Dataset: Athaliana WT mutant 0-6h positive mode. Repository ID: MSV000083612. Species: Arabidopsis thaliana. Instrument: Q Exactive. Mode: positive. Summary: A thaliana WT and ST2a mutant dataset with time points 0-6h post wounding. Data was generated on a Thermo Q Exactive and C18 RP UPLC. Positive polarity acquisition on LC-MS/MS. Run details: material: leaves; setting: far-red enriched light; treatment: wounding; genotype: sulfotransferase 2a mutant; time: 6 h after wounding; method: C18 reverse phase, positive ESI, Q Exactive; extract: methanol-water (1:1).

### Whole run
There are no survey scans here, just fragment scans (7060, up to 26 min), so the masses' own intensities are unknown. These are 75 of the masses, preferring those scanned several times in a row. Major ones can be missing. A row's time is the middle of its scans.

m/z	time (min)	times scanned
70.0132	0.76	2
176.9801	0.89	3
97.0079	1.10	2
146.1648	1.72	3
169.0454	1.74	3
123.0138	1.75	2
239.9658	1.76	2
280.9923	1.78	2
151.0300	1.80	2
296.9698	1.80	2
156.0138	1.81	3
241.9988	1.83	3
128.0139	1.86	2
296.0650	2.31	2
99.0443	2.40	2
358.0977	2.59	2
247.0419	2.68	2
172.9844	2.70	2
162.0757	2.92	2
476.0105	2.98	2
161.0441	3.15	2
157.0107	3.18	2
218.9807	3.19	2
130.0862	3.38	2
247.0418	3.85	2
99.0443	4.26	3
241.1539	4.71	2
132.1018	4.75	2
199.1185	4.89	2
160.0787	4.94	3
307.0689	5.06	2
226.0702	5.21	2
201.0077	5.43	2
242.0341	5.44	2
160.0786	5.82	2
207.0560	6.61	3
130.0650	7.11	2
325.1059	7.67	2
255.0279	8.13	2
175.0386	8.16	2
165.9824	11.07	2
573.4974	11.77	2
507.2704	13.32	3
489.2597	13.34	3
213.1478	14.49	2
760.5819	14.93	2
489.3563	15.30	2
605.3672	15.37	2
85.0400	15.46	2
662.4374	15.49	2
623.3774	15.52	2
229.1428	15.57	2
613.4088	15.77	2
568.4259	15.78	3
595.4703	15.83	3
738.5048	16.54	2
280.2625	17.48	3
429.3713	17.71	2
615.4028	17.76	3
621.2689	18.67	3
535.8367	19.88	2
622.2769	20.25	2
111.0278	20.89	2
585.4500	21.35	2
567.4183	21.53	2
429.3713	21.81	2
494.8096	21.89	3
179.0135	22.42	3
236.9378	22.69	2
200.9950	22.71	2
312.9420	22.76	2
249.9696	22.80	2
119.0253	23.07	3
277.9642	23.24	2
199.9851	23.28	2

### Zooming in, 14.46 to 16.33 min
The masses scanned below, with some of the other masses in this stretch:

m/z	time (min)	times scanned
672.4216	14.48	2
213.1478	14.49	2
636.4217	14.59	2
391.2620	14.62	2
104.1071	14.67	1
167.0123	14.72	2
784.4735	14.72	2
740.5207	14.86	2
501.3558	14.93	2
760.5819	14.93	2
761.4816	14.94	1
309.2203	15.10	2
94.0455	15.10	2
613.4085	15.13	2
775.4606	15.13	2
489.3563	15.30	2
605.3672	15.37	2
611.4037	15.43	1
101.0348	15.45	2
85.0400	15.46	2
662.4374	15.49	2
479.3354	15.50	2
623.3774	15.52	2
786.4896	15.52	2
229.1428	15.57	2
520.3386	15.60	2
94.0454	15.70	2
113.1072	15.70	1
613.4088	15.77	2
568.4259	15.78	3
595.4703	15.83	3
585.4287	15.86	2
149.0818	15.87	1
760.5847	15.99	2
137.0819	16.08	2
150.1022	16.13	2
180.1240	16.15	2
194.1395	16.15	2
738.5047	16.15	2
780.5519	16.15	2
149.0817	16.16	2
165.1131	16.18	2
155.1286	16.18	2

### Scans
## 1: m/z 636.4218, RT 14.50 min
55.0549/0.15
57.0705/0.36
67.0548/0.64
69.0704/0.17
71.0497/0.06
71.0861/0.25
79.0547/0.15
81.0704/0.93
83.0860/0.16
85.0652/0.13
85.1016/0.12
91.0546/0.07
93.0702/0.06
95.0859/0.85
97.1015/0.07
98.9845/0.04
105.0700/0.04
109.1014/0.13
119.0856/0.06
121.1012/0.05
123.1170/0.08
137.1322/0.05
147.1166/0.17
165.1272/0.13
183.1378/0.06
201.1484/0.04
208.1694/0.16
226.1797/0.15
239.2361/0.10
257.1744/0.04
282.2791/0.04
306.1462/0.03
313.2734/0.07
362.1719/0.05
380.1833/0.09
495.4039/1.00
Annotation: A weak lead: PE 27:1;O, C32H62NO9P, [M+H]+. (p = 0.94).
Peaks:
495.4039 = C30H55O5+ (C2H8NO4P lost)
380.1833 = C16H31NO7P+
313.2734 = C19H37O3+
282.2791 = C18H36NO+
257.1744 = C14H25O4+
226.1797 = C13H24NO2+
208.1694 = C13H22NO+
183.1378 = C11H19O2+
165.1272 = C11H17O+
147.1166 = C11H15+
137.1322 = C10H17+
123.1170 = C9H15+
121.1012 = C9H13+
119.0856 = C9H11+
109.1014 = C8H13+
105.0700 = C8H9+
98.9845 = H4O4P+
97.1015 = C7H13+
95.0859 = C7H11+
93.0702 = C7H9+
91.0546 = C7H7+
85.1016 = C6H13+
85.0652 = C5H9O+
83.0860 = C6H11+
81.0704 = C6H9+
79.0547 = C6H7+
71.0861 = C5H11+
71.0497 = C4H7O+
69.0704 = C5H9+
67.0548 = C5H7+
57.0705 = C4H9+
55.0549 = C4H7+

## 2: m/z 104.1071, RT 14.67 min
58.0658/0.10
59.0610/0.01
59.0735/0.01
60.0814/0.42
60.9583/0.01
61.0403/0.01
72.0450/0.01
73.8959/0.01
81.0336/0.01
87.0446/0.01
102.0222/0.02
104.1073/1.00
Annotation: Likely Choline, C[N+](C)(C)CCO (C5H14NO, [M]+). (p = 0.90).
Peaks:
104.1073 = C5H14NO+ precursor
60.0814 = C3H10N+ protonated trimethylamine
58.0658 = C3H8N+ dimethyliminium
Chance of each structure for C5H14NO [M]+:
0.90 Choline, C[N+](C)(C)CCO
0.10 none of these

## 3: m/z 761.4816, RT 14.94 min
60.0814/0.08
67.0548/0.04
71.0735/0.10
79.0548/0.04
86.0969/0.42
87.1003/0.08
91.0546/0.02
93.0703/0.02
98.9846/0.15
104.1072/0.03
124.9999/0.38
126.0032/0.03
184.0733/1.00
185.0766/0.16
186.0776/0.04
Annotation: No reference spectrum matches. No formula scored well. Small ions: 86.0969 C5H12N+, 60.0814 C3H10N+.

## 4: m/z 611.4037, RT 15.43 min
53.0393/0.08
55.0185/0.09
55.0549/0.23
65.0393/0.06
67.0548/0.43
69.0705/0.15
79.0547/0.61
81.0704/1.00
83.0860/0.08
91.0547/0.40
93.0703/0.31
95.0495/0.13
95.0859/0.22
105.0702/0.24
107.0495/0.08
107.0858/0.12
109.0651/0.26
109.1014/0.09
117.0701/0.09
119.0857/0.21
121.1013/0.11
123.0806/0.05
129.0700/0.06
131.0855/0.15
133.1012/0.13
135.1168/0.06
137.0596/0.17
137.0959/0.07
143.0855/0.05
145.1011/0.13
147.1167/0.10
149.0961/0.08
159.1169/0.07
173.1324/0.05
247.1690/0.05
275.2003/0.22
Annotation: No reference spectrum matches. Formula candidates: C36H55N2O6+ 0.33. Small ions: 173.1324 C13H17+, 159.1169 C12H15+, 147.1167 C11H15+, 145.1011 C11H13+, 143.0855 C11H11+, 135.1168 C10H15+, 133.1012 C10H13+, 131.0855 C10H11+, 129.0700 C10H9+, 123.0806 C8H11O+, 121.1013 C9H13+, 119.0857 C9H11+, 117.0701 C9H9+, 109.1014 C8H13+, 109.0651 C7H9O+, 107.0858 C8H11+, 107.0495 C7H7O+, 105.0702 C8H9+, 95.0859 C7H11+, 95.0495 C6H7O+, 93.0703 C7H9+, 91.0547 C7H7+, 83.0860 C6H11+, 81.0704 C6H9+, 79.0547 C6H7+, 69.0705 C5H9+, 67.0548 C5H7+, 65.0393 C5H5+, 55.0549 C4H7+, 55.0185 C3H3O+, 53.0393 C4H5+.

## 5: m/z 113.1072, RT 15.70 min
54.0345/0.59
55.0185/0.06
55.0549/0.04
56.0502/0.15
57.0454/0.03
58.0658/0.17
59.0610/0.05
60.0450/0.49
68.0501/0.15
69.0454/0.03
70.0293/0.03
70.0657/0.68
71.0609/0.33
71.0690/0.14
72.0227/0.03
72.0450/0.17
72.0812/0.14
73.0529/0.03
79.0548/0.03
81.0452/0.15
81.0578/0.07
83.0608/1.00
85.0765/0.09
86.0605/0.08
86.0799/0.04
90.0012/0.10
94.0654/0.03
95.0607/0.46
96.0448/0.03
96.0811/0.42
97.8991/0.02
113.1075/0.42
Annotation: C6H13N2+; most likely C6H12N2 as [M+H]+. No structure assigned. (p = 0.83).
Peaks:
113.1075 = C6H13N2+ precursor
96.0811 = C6H10N+ (NH3 lost)
85.0765 = C4H9N2+ (C2H4 lost)
83.0608 = C4H7N2+ (C2H6 lost)
72.0812 = C4H10N+ (C2H3N lost)
71.0609 = C3H7N2+ (C3H6 lost)
70.0657 = C4H8N+ (C2H5N lost)
68.0501 = C4H6N+ (C2H7N lost)
59.0610 = C2H7N2+ (C4H6 lost)
58.0658 = C3H8N+ (C3H5N lost)
56.0502 = C3H6N+ (C3H7N lost)
55.0549 = C4H7+ (C2H6N2 lost)
54.0345 = C3H4N+ (C3H9N lost)
Chance of each structure for C6H14N2O [M+H-H2O]+:
0.14 N-acetylputrescine, CC(=O)NCCCCN
0.86 none of these

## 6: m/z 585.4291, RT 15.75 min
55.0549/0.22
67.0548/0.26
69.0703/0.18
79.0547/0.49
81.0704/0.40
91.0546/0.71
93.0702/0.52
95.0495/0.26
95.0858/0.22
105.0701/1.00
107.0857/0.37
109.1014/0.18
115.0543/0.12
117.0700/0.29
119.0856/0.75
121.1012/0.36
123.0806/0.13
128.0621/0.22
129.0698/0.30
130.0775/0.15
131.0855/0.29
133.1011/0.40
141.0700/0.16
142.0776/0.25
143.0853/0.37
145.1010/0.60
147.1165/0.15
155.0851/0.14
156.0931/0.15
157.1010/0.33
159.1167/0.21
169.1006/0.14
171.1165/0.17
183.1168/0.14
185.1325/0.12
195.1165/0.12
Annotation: [M+H]+ of C40H56O3; probably Antheraxanthin, CC(C=CC=C(C)C=CC1=C(C)CC(O)CC1(C)C)=CC=CC=C(C)C=CC=C(C)C=CC12OC1(C)CC(O)CC2(C)C or a near isomer. (p = 0.79).
Peaks:
195.1165 = C15H15+
185.1325 = C14H17+
183.1168 = C14H15+
171.1165 = C13H15+
169.1006 = C13H13+
159.1167 = C12H15+
157.1010 = C12H13+
156.0931 = C12H12+•
155.0851 = C12H11+
147.1165 = C11H15+
145.1010 = C11H13+
143.0853 = C11H11+
142.0776 = C11H10+•
141.0700 = C11H9+
133.1011 = C10H13+
131.0855 = C10H11+
130.0775 = C10H10+•
129.0698 = C10H9+
128.0621 = C10H8+•
123.0806 = C8H11O+
121.1012 = C9H13+
119.0856 = C9H11+
117.0700 = C9H9+
115.0543 = C9H7+
109.1014 = C8H13+
107.0857 = C8H11+
105.0701 = C8H9+
95.0858 = C7H11+
95.0495 = C6H7O+
93.0702 = C7H9+
91.0546 = C7H7+
81.0704 = C6H9+
79.0547 = C6H7+
69.0703 = C5H9+
67.0548 = C5H7+
55.0549 = C4H7+
Chance of each structure for C40H56O3 [M+H]+:
0.50 Antheraxanthin, CC(C=CC=C(C)C=CC1=C(C)CC(O)CC1(C)C)=CC=CC=C(C)C=CC=C(C)C=CC12OC1(C)CC(O)CC2(C)C
0.14 Flavoxanthin, CC(C=CC=C(C)C=CC1C(C)=CC(O)CC1(C)C)=CC=CC=C(C)C=CC=C(C)C1C=C2C(C)(C)CC(O)CC2(C)O1
0.07 CC(C=CC=C(C)C=CC1C(C)=CC(O)CC1(C)C)=CC=CC=C(C)C=CC=C(C)C=CC1(O)C(C)=CC(O)CC1(C)C
0.29 none of these

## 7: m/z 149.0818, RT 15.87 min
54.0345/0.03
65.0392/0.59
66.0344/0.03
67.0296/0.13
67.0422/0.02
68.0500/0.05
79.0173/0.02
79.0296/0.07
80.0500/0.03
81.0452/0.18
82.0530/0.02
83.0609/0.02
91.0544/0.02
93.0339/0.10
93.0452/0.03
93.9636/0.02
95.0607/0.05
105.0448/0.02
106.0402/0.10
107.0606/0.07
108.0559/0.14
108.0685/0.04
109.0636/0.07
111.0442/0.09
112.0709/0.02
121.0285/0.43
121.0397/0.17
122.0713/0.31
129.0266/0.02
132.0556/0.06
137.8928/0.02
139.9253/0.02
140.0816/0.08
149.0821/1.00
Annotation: C7H9N4+; most likely C7H8N4 as [M+H]+. No structure assigned. (p = 0.84).
Peaks:
149.0821 = C7H9N4+ precursor
132.0556 = C7H6N3+ (NH3 lost)
122.0713 = C6H8N3+ (HCN lost)
109.0636 = C5H7N3+•
108.0559 = C5H6N3+ (C2H3N lost)
107.0606 = C6H7N2+ (CH2N2 lost)
106.0402 = C5H4N3+ (C2H5N lost)
95.0607 = C5H7N2+ (C2H2N2 lost)
93.0452 = C5H5N2+ (C2H4N2 lost)
83.0609 = C4H7N2+ (C3H2N2 lost)
81.0452 = C4H5N2+ (C3H4N2 lost)
80.0500 = C5H6N+ (C2H3N3 lost)
79.0296 = C4H3N2+ (C3H6N2 lost)
68.0500 = C4H6N+ (C3H3N3 lost)
67.0296 = C3H3N2+ (C4H6N2 lost)
66.0344 = C4H4N+ (C3H5N3 lost)
65.0392 = C5H5+ (C2H4N4 lost)
54.0345 = C3H4N+ (C4H5N3 lost)
Chance of each structure for C7H8N4 [M+H]+:
0.10 5,7-dimethyl-[1,2,4]triazolo[1,5-a]pyrimidine, Cc1cc(C)n2ncnc2n1
0.06 (4,6-Dimethylpyrimidin-2-yl)cyanamide, Cc1cc(C)nc(NC#N)n1
0.04 5,7-Dimethyl-[1,2,4]triazolo[4,3-a]pyrimidine, Cc1cc(C)n2cnnc2n1
0.80 none of these

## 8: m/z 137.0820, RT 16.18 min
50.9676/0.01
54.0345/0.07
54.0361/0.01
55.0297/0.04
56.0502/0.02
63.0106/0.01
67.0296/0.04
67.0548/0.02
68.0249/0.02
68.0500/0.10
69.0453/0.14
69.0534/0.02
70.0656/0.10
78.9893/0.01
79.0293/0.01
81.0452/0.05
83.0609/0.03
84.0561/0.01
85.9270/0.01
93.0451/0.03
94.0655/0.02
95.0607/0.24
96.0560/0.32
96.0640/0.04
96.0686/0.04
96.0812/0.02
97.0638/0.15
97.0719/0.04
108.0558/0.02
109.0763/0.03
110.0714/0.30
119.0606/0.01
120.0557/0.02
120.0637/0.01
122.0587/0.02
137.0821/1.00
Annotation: Ion formula C6H9N4+; adduct and structure open. (p = 1.00).
Peaks:
137.0821 = C6H9N4+ precursor
120.0557 = C6H6N3+ (NH3 lost)
110.0714 = C5H8N3+ (HCN lost)
108.0558 = C5H6N3+ (CH3N lost)
96.0560 = C4H6N3+ (C2H3N lost)
95.0607 = C5H7N2+ (CH2N2 lost)
93.0451 = C5H5N2+ (CH4N2 lost)
83.0609 = C4H7N2+ (C2H2N2 lost)
81.0452 = C4H5N2+ (C2H4N2 lost)
70.0656 = C4H8N+ (C2HN3 lost)
69.0453 = C3H5N2+ (C3H4N2 lost)
68.0500 = C4H6N+ (C2H3N3 lost)
67.0296 = C3H3N2+ (C3H6N2 lost)
56.0502 = C3H6N+ (C3H3N3 lost)
55.0297 = C2H3N2+ (C4H6N2 lost)
54.0345 = C3H4N+ (C3H5N3 lost)

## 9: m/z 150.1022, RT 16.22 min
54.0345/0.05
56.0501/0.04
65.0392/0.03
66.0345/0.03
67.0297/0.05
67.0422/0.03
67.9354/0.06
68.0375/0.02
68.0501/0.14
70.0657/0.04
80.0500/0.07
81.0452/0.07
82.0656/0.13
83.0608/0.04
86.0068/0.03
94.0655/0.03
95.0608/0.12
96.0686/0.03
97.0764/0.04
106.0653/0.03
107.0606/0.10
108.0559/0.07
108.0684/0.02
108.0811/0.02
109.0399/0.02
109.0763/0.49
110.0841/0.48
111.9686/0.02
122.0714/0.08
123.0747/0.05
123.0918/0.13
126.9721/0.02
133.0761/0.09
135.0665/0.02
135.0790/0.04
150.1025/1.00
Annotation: Ion formula C8H12N3+; adduct and structure open. (p = 0.97).
Peaks:
150.1025 = C8H12N3+ precursor
133.0761 = C8H9N2+ (NH3 lost)
123.0918 = C7H11N2+ (HCN lost)
122.0714 = C6H8N3+ (C2H4 lost)
109.0763 = C6H9N2+ (C2H3N lost)
108.0811 = C7H10N+ (CH2N2 lost)
108.0559 = C5H6N3+ (C3H6 lost)
107.0606 = C6H7N2+ (C2H5N lost)
106.0653 = C7H8N+ (CH4N2 lost)
97.0764 = C5H9N2+ (C3H3N lost)
95.0608 = C5H7N2+ (C3H5N lost)
94.0655 = C6H8N+ (C2H4N2 lost)
83.0608 = C4H7N2+ (C4H5N lost)
82.0656 = C5H8N+ (C3H4N2 lost)
81.0452 = C4H5N2+ (C4H7N lost)
80.0500 = C5H6N+ (C3H6N2 lost)
70.0657 = C4H8N+ (C4H4N2 lost)
68.0501 = C4H6N+ (C4H6N2 lost)
67.0297 = C3H3N2+ (C5H9N lost)
66.0345 = C4H4N+ (C4H8N2 lost)
65.0392 = C5H5+ (C3H7N3 lost)
56.0501 = C3H6N+ (C5H6N2 lost)
54.0345 = C3H4N+ (C5H8N2 lost)

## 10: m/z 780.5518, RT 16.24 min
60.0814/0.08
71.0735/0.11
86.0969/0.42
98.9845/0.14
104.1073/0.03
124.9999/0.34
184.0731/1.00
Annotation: Fragments are those of a phosphatidylcholine. Mass fits PC 36:5, C44H78NO8P, as [M+H]+.
Peaks:
184.0731 = C5H15NO4P+
124.9999 = C2H6O4P+
98.9845 = H4O4P+
86.0969 = C5H12N+
60.0814 = C3H10N+

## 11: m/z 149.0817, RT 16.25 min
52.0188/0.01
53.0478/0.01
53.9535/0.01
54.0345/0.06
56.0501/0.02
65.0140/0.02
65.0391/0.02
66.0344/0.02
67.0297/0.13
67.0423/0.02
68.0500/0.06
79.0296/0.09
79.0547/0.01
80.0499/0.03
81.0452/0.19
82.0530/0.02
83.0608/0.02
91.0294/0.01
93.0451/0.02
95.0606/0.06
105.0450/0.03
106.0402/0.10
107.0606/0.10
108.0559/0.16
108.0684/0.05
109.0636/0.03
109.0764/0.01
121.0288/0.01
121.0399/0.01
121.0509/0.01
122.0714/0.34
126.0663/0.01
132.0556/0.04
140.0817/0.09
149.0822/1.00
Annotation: Ion formula C7H9N4+; adduct and structure open. (p = 1.00).
Peaks:
149.0822 = C7H9N4+ precursor
132.0556 = C7H6N3+ (NH3 lost)
122.0714 = C6H8N3+ (HCN lost)
108.0684 = C6H8N2+•
108.0559 = C5H6N3+ (C2H3N lost)
107.0606 = C6H7N2+ (CH2N2 lost)
106.0402 = C5H4N3+ (C2H5N lost)
105.0450 = C6H5N2+ (CH4N2 lost)
95.0606 = C5H7N2+ (C2H2N2 lost)
93.0451 = C5H5N2+ (C2H4N2 lost)
83.0608 = C4H7N2+ (C3H2N2 lost)
81.0452 = C4H5N2+ (C3H4N2 lost)
80.0499 = C5H6N+ (C2H3N3 lost)
79.0296 = C4H3N2+ (C3H6N2 lost)
68.0500 = C4H6N+ (C3H3N3 lost)
67.0297 = C3H3N2+ (C4H6N2 lost)
66.0344 = C4H4N+ (C3H5N3 lost)
65.0391 = C5H5+ (C2H4N4 lost)
65.0140 = C3HN2+ (C4H8N2 lost)
56.0501 = C3H6N+ (C4H3N3 lost)
54.0345 = C3H4N+ (C4H5N3 lost)

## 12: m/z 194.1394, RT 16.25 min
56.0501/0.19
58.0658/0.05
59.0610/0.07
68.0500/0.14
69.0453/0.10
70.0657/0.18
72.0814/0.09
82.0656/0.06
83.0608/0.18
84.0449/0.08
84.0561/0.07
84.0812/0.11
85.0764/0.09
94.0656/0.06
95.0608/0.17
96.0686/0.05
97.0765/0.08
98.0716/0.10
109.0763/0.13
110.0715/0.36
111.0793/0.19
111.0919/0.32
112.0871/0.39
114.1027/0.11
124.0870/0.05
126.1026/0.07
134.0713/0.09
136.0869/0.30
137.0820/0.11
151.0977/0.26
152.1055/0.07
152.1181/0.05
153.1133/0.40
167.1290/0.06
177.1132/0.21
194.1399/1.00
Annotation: Ion formula probably C9H16N5+. (p = 0.83).
Peaks:
194.1399 = C9H16N5+ precursor
167.1290 = C8H15N4+ (HCN lost)
153.1133 = C7H13N4+ (C2H3N lost)
152.1181 = C8H14N3+ (CH2N2 lost)
152.1055 = C7H12N4+•
151.0977 = C7H11N4+ (C2H5N lost)
137.0820 = C6H9N4+ (C3H7N lost)
136.0869 = C7H10N3+ (C2H6N2 lost)
134.0713 = C7H8N3+ (C2H8N2 lost)
126.1026 = C6H12N3+ (C3H4N2 lost)
124.0870 = C6H10N3+ (C3H6N2 lost)
114.1027 = C5H12N3+ (C4H4N2 lost)
112.0871 = C5H10N3+ (C4H6N2 lost)
111.0919 = C6H11N2+ (C3H5N3 lost)
110.0715 = C5H8N3+ (C4H8N2 lost)
109.0763 = C6H9N2+ (C3H7N3 lost)
98.0716 = C4H8N3+ (C5H8N2 lost)
97.0765 = C5H9N2+ (C4H7N3 lost)
95.0608 = C5H7N2+ (C4H9N3 lost)
94.0656 = C6H8N+ (C3H8N4 lost)
85.0764 = C4H9N2+ (C5H7N3 lost)
84.0812 = C5H10N+ (C4H6N4 lost)
84.0561 = C3H6N3+ (C6H10N2 lost)
83.0608 = C4H7N2+ (C5H9N3 lost)
82.0656 = C5H8N+ (C4H8N4 lost)
72.0814 = C4H10N+ (C5H6N4 lost)
70.0657 = C4H8N+ (C5H8N4 lost)
69.0453 = C3H5N2+ (C6H11N3 lost)
68.0500 = C4H6N+ (C5H10N4 lost)
59.0610 = C2H7N2+ (C7H9N3 lost)
58.0658 = C3H8N+ (C6H8N4 lost)
56.0501 = C3H6N+ (C6H10N4 lost)

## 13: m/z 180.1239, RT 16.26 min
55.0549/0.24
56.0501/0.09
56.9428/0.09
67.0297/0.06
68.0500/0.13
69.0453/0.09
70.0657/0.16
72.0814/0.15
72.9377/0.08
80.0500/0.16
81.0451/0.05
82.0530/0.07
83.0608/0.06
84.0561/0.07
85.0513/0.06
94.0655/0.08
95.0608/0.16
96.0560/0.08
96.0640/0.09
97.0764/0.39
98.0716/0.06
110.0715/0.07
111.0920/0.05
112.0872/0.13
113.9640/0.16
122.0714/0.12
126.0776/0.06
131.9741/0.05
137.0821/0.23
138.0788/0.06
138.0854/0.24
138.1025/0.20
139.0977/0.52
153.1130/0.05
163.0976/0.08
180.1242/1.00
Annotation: Ion formula probably C8H14N5+. (p = 0.81).
Peaks:
180.1242 = C8H14N5+ precursor
163.0976 = C8H11N4+ (NH3 lost)
153.1130 = C7H13N4+ (HCN lost)
139.0977 = C6H11N4+ (C2H3N lost)
138.1025 = C7H12N3+ (CH2N2 lost)
138.0788 = C5H8N5+ (C3H6 lost)
137.0821 = C6H9N4+ (C2H5N lost)
122.0714 = C6H8N3+ (C2H6N2 lost)
112.0872 = C5H10N3+ (C3H4N2 lost)
111.0920 = C6H11N2+ (C2H3N3 lost)
110.0715 = C5H8N3+ (C3H6N2 lost)
98.0716 = C4H8N3+ (C4H6N2 lost)
97.0764 = C5H9N2+ (C3H5N3 lost)
96.0560 = C4H6N3+ (C4H8N2 lost)
95.0608 = C5H7N2+ (C3H7N3 lost)
94.0655 = C6H8N+ (C2H6N4 lost)
84.0561 = C3H6N3+ (C5H8N2 lost)
83.0608 = C4H7N2+ (C4H7N3 lost)
81.0451 = C4H5N2+ (C4H9N3 lost)
80.0500 = C5H6N+ (C3H8N4 lost)
72.0814 = C4H10N+ (C4H4N4 lost)
70.0657 = C4H8N+ (C4H6N4 lost)
69.0453 = C3H5N2+ (C5H9N3 lost)
68.0500 = C4H6N+ (C4H8N4 lost)
67.0297 = C3H3N2+ (C5H11N3 lost)
56.0501 = C3H6N+ (C5H8N4 lost)
55.0549 = C4H7+ (C4H7N5 lost)

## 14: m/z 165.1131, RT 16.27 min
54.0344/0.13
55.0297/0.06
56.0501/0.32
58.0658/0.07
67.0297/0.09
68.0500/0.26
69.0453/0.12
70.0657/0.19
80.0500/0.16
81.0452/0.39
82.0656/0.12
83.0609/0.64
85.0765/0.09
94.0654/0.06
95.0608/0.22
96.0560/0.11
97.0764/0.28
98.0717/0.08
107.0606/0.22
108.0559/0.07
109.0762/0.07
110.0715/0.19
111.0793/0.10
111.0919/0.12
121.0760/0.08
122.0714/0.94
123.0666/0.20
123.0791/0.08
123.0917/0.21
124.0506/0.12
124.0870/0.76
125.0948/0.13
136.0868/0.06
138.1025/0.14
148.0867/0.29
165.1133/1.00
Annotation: Ion formula C8H13N4+; adduct and structure open. (p = 1.00).
Peaks:
165.1133 = C8H13N4+ precursor
148.0867 = C8H10N3+ (NH3 lost)
138.1025 = C7H12N3+ (HCN lost)
136.0868 = C7H10N3+ (CH3N lost)
124.0870 = C6H10N3+ (C2H3N lost)
123.0917 = C7H11N2+ (CH2N2 lost)
123.0666 = C5H7N4+ (C3H6 lost)
122.0714 = C6H8N3+ (C2H5N lost)
121.0760 = C7H9N2+ (CH4N2 lost)
111.0919 = C6H11N2+ (C2H2N2 lost)
110.0715 = C5H8N3+ (C3H5N lost)
109.0762 = C6H9N2+ (C2H4N2 lost)
108.0559 = C5H6N3+ (C3H7N lost)
107.0606 = C6H7N2+ (C2H6N2 lost)
98.0717 = C4H8N3+ (C4H5N lost)
97.0764 = C5H9N2+ (C3H4N2 lost)
96.0560 = C4H6N3+ (C4H7N lost)
95.0608 = C5H7N2+ (C3H6N2 lost)
94.0654 = C6H8N+ (C2H5N3 lost)
85.0765 = C4H9N2+ (C4H4N2 lost)
83.0609 = C4H7N2+ (C4H6N2 lost)
82.0656 = C5H8N+ (C3H5N3 lost)
81.0452 = C4H5N2+ (C4H8N2 lost)
80.0500 = C5H6N+ (C3H7N3 lost)
70.0657 = C4H8N+ (C4H5N3 lost)
69.0453 = C3H5N2+ (C5H8N2 lost)
68.0500 = C4H6N+ (C4H7N3 lost)
67.0297 = C3H3N2+ (C5H10N2 lost)
58.0658 = C3H8N+ (C5H5N3 lost)
56.0501 = C3H6N+ (C5H7N3 lost)
55.0297 = C2H3N2+ (C6H10N2 lost)
54.0344 = C3H4N+ (C5H9N3 lost)

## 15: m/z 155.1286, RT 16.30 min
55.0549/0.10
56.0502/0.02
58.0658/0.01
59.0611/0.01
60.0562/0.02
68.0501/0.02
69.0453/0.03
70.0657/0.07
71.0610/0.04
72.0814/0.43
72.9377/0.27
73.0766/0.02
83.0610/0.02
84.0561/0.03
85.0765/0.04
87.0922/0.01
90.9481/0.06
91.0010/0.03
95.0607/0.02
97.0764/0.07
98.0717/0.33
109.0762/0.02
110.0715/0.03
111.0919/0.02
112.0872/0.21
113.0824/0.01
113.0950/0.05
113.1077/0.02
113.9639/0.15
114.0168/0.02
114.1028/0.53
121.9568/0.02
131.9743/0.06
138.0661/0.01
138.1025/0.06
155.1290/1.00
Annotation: Ion formula C7H15N4+; adduct and structure open. (p = 0.99).
Peaks:
155.1290 = C7H15N4+ precursor
138.1025 = C7H12N3+ (NH3 lost)
114.1028 = C5H12N3+ (C2H3N lost)
112.0872 = C5H10N3+ (C2H5N lost)
111.0919 = C6H11N2+ (CH4N2 lost)
110.0715 = C5H8N3+ (C2H7N lost)
98.0717 = C4H8N3+ (C3H7N lost)
97.0764 = C5H9N2+ (C2H6N2 lost)
95.0607 = C5H7N2+ (C2H8N2 lost)
85.0765 = C4H9N2+ (C3H6N2 lost)
84.0561 = C3H6N3+ (C4H9N lost)
83.0610 = C4H7N2+ (C3H8N2 lost)
72.0814 = C4H10N+ (C3H5N3 lost)
71.0610 = C3H7N2+ (C4H8N2 lost)
70.0657 = C4H8N+ (C3H7N3 lost)
69.0453 = C3H5N2+ (C4H10N2 lost)
56.0502 = C3H6N+ (C4H9N3 lost)
55.0549 = C4H7+ (C3H8N4 lost)

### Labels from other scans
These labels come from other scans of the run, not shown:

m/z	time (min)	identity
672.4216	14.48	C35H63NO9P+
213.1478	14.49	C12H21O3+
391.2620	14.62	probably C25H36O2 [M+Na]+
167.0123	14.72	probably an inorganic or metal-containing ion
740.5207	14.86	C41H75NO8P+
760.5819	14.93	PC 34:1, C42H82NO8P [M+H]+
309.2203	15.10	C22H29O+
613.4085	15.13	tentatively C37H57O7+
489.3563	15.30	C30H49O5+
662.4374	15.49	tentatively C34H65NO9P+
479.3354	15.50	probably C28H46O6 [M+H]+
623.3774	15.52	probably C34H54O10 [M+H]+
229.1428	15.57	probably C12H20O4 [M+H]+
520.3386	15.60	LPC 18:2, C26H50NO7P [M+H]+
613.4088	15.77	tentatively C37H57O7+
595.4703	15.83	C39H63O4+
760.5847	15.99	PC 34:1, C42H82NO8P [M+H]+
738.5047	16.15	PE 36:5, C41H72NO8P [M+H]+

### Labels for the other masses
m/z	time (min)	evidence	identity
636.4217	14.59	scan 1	tentatively PE 27:1;O, C32H62NO9P [M+H]+
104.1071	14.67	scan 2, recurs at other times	likely Choline, C5H14NO [M]+ (perhaps background, or a peak's tail)
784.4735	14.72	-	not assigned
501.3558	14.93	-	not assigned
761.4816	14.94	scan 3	not assigned
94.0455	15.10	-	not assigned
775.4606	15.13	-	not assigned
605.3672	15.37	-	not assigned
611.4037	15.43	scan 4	not assigned
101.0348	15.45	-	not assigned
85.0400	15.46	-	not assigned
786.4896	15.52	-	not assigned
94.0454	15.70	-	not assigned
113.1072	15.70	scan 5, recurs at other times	probably C6H12N2 [M+H]+ (perhaps background, or a peak's tail)
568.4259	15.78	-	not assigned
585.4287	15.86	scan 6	likely Antheraxanthin or an isomer, C40H56O3 [M+H]+
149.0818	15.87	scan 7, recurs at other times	probably C7H8N4 [M+H]+ (perhaps background, or a peak's tail)
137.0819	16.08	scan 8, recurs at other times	C6H9N4+ (perhaps background, or a peak's tail)
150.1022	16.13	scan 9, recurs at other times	C8H12N3+ (perhaps background, or a peak's tail)
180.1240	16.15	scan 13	tentatively C8H14N5+
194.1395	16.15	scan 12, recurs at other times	tentatively C9H16N5+ (perhaps background, or a peak's tail)
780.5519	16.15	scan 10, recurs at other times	PC 36:5, C44H78NO8P [M+H]+ (perhaps background, or a peak's tail)
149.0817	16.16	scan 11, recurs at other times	C7H9N4+ (perhaps background, or a peak's tail)
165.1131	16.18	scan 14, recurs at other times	C8H13N4+ (perhaps background, or a peak's tail)
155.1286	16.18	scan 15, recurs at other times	C7H15N4+ (perhaps background, or a peak's tail)